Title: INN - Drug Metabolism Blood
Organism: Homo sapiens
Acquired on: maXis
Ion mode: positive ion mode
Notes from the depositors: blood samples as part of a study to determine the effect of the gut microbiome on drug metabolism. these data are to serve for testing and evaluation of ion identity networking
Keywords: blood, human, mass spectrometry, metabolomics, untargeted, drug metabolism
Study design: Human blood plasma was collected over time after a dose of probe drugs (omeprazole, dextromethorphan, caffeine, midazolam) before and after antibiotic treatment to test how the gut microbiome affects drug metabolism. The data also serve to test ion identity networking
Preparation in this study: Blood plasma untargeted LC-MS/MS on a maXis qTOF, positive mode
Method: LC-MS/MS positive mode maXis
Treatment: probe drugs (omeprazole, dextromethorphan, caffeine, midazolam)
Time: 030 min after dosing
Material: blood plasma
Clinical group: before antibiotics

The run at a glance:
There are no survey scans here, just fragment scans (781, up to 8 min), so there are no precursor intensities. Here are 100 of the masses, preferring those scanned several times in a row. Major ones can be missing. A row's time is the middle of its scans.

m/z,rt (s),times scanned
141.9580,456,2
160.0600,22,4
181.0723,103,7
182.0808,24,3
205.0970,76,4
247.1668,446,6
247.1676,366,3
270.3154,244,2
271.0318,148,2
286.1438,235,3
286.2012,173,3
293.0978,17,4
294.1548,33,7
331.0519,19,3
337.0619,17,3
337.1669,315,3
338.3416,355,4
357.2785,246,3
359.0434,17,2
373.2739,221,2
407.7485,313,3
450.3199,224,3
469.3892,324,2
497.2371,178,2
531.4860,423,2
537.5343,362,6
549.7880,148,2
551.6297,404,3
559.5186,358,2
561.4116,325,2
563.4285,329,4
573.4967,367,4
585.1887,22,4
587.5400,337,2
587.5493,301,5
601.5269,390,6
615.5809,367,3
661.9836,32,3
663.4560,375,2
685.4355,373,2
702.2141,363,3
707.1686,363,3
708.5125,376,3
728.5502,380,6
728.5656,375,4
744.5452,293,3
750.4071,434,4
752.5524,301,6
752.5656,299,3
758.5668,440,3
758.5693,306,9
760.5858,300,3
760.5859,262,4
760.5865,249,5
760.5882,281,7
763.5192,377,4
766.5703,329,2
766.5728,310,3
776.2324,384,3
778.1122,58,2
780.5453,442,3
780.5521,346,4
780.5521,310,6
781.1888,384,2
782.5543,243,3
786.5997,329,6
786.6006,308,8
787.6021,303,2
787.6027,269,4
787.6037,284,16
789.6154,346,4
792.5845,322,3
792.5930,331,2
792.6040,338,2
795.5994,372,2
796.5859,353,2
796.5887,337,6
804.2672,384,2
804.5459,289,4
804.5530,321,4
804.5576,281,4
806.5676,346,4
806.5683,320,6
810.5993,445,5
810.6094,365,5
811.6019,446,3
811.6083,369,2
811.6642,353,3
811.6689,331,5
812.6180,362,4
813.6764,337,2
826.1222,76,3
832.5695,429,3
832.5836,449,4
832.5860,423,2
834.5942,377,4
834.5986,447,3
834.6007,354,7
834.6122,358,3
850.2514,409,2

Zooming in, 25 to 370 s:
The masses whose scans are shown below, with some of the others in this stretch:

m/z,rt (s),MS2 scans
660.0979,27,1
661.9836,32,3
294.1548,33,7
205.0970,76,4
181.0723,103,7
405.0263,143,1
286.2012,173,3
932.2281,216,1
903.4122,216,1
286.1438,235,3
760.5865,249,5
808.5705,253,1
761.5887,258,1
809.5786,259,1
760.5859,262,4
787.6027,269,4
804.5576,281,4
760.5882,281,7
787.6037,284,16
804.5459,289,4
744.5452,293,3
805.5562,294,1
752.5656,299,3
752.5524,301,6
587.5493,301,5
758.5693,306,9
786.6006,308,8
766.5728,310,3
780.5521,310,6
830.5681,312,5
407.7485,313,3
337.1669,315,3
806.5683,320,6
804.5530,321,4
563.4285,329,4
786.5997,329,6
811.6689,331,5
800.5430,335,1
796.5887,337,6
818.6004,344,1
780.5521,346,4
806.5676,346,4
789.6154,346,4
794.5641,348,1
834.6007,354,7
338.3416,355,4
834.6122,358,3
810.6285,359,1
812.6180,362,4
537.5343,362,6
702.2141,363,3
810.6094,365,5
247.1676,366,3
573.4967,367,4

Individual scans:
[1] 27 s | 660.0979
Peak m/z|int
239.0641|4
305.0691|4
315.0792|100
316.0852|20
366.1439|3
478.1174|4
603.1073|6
Tentative formulas, best first: C30H23NNaO15+ 0.19.

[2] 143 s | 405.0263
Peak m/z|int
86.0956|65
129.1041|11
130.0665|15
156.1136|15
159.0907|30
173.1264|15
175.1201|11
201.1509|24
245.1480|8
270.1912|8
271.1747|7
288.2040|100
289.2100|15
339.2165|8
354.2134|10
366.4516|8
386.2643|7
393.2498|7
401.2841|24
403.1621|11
Fragments with one fitting formula: 129.1041 C6H13N2O+, 86.0956 C5H12N+.

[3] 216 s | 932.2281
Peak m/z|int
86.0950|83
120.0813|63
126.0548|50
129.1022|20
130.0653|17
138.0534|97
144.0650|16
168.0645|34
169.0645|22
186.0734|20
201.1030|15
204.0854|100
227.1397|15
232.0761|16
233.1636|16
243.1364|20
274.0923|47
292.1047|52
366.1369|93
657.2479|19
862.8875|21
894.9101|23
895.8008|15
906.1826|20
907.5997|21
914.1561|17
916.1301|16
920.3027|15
Fragments with one fitting formula: 120.0813 C8H10N+, 86.0950 C5H12N+.

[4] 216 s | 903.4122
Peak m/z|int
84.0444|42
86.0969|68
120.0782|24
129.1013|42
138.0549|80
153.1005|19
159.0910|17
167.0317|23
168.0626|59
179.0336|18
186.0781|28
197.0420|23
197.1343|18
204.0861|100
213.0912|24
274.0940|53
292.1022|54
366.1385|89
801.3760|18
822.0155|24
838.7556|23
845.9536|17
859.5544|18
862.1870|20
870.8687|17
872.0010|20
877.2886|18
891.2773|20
Fragments with one fitting formula: 86.0969 C5H12N+.

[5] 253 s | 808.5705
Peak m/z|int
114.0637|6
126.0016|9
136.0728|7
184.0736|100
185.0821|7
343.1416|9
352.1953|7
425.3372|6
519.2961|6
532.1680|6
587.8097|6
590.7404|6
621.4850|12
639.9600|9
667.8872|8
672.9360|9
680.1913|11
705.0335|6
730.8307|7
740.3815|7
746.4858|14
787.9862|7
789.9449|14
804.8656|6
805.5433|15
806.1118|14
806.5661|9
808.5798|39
Tentative composition C42H83NO11P+. Class: Glycerophospholipids.
Peak assignments:
  621.4850 C34H70O7P+
  519.2961 C22H48O11P+
  352.1953 C15H30NO8+
  185.0821 C9H13O4+
  126.0016 CH4NO6+
Chance of each structure:
  CCCCCCCCCCCCCCCC(=O)OCC(COP(=O)([O-])OCC[N+](C)(C)C)OC(=O)CCCCCCCC1OOC(CCCCCCCC)O1 as [M+H]+ 0.43
  CCCCCCCCCCCCCCCC(=O)OCC(COP(=O)(O)OCC[N+](C)(C)C)OC(=O)CCCCCCCC1OOOC1CCCCCCCC as [M]+ 0.05
  not listed 0.52

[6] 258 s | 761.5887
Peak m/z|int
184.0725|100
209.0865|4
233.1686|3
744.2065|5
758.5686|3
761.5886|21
Likely the lipid PC 34:1 (C42H82NO8P, [M+H]+). What was isolated is the M+1 isotope of that ion.

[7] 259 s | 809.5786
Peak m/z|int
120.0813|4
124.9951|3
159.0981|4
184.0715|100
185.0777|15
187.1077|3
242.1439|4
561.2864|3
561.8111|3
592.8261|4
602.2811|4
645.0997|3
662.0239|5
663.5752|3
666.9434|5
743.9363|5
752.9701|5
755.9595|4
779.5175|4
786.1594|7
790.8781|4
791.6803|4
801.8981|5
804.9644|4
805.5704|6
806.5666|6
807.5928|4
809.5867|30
Tentative composition C45H82N2O8P+.

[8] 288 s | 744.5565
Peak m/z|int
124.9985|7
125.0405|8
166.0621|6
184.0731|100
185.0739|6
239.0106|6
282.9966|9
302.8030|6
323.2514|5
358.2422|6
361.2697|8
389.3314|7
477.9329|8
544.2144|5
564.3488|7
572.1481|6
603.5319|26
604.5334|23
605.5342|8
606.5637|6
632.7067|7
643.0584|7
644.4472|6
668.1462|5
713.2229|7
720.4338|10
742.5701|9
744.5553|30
Tentative composition C41H79NO8P+. Class: Glycerophospholipids.
Peak assignments:
  744.5553 C41H79NO8P+ (precursor)
  604.5334 C38H70NO4+
  603.5319 C39H71O4+
  166.0621 C5H13NO3P+
  124.9985 C2H6O4P+

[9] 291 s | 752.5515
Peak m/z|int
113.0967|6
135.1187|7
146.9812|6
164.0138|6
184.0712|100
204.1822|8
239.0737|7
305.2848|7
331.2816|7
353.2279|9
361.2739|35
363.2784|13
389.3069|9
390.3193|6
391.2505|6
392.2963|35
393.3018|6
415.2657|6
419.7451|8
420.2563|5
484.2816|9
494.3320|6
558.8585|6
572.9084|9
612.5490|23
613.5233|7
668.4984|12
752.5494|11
Tentative composition C43H79NO7P+. This scan alone may not settle the call.
Peak assignments:
  668.4984 C38H71NO6P+ loss of C5H8O
  613.5233 C40H69O4+
  484.2816 C25H43NO6P+
  389.3069 C25H41O3+
  361.2739 C23H37O3+
  331.2816 C19H39O4+
  305.2848 C21H37O+
  135.1187 C10H15+
  113.0967 C7H13O+

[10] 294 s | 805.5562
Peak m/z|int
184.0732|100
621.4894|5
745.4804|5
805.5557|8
Likely the lipid PC 38:7 (C46H78NO8P, [M+H]+). What was isolated is the M+1 isotope of that ion.

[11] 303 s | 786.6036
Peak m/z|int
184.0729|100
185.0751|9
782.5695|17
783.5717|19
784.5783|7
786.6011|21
Fragments are those of a phosphatidylcholine. Mass fits PC 36:2, C44H84NO8P, as [M+H]+.

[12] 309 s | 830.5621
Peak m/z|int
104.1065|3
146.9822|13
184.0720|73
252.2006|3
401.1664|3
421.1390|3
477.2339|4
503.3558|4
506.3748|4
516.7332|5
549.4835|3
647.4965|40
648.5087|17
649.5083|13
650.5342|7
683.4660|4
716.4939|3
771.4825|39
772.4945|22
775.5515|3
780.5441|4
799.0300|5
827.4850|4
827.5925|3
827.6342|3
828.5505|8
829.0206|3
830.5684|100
Elutes with scan 11, and the two masses fit one molecule, C44H84NO8P, as [M+H]+ there and [M+2Na-H]+ here. From this scan alone: Tentative composition C46H82NNaO8P+. This scan alone may not settle the call.
Peak assignments:
  830.5684 C46H82NNaO8P+ (precursor)
  772.4945 C42H72NNaO8P+ loss of C4H10
  146.9822 C2H5NaO4P+
  104.1065 C5H14NO+

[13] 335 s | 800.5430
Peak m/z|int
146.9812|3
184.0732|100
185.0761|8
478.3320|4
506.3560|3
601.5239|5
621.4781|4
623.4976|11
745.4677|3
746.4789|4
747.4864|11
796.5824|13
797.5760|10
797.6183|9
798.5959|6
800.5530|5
Tentative composition C43H79NO10P+.
Peak assignments:
  800.5530 C43H79NO10P+ (precursor)
  601.5239 C39H69O4+

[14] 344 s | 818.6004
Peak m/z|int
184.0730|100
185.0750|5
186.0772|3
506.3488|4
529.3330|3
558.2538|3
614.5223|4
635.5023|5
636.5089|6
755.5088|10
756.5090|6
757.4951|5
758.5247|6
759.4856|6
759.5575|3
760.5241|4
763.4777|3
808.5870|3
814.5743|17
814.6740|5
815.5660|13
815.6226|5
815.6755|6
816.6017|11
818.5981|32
A weak lead: PC O-40:7, C48H84NO7P, [M+H]+.
Peak assignments:
  818.5981 C48H85NO7P+ (precursor)
  760.5241 C44H75NO7P+ loss of C4H10

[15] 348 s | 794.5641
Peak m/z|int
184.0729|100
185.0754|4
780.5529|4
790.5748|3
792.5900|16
C45H81NO8P+; most likely C45H80NO8P as [M+H]+. No structure assigned.

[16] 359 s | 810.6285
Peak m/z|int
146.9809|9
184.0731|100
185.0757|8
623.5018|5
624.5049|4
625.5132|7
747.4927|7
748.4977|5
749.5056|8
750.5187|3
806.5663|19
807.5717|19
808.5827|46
Tentative composition C47H89NO7P+. This scan alone may not settle the call.
Peak assignments:
  625.5132 C34H74O7P+
  623.5018 C34H72O7P+

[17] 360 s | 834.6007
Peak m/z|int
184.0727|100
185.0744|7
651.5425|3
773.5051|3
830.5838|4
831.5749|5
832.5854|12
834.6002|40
The ion is C46H86NNaO8P+. Class: Glycerophospholipids. Another ion of the same compound would help confirm this.

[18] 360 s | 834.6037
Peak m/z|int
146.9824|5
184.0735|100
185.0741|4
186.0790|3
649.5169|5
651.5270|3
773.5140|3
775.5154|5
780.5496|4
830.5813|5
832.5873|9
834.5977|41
The ion is C46H86NNaO8P+. Class: Glycerophospholipids. Another ion of the same compound would help confirm this.

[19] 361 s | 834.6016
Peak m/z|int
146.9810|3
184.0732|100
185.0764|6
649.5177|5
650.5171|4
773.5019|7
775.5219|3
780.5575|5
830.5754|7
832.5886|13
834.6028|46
The ion is C46H86NNaO8P+. Class: Glycerophospholipids. Another ion of the same compound would help confirm this.

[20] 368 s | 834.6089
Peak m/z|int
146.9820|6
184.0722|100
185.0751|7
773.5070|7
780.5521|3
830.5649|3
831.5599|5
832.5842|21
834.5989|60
[M+H]+ of PC 40:6, C48H84NO8P.

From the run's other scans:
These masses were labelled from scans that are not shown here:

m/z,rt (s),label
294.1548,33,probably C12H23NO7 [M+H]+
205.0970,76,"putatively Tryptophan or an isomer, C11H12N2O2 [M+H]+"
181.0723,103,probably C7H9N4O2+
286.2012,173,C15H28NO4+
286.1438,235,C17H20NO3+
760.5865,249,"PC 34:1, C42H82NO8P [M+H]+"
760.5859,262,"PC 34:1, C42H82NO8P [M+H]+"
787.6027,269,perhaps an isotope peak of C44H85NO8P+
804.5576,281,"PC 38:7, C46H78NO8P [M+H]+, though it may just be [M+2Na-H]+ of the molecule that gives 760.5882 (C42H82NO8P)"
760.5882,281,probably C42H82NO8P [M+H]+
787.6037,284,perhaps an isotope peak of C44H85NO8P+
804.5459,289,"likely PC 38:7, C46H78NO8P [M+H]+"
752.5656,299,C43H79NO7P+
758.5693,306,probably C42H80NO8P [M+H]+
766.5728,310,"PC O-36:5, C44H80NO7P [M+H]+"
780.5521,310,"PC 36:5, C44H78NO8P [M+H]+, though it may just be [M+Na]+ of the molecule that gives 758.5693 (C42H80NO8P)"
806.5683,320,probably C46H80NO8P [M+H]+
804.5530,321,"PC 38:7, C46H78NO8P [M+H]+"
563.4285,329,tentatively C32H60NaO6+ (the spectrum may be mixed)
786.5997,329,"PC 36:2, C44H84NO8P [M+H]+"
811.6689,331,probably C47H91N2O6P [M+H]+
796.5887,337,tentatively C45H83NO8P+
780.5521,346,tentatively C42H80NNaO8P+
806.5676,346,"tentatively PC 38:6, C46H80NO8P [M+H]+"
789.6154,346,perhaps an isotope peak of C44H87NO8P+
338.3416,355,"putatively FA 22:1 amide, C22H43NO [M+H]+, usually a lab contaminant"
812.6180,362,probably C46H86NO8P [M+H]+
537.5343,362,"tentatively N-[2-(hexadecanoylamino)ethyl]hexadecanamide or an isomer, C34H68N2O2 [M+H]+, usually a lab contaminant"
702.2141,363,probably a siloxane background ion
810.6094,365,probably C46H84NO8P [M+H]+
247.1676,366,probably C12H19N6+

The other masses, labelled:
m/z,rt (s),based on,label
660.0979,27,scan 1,not assigned
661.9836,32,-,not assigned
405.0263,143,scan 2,not assigned
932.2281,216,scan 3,not assigned
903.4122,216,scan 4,not assigned
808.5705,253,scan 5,tentatively C42H83NO11P+
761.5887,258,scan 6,perhaps an isotope peak of C42H83NO8P+
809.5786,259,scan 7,tentatively C45H82N2O8P+
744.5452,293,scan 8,tentatively C41H79NO8P+
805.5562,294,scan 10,perhaps an isotope peak of C46H79NO8P+
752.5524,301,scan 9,tentatively C43H79NO7P+
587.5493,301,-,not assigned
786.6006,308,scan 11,"PC 36:2, C44H84NO8P [M+H]+"
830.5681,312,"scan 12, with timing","tentatively C46H82NNaO8P+, though it may just be [M+2Na-H]+ of the molecule that gives 786.6006 (PC 36:2)"
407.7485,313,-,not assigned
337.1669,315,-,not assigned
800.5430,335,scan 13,tentatively C43H79NO10P+
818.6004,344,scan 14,"tentatively PC O-40:7, C48H84NO7P [M+H]+"
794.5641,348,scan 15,probably C45H80NO8P [M+H]+
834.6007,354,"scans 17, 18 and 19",probably C46H86NNaO8P+
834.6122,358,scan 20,"PC 40:6, C48H84NO8P [M+H]+"
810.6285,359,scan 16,tentatively C47H89NO7P+
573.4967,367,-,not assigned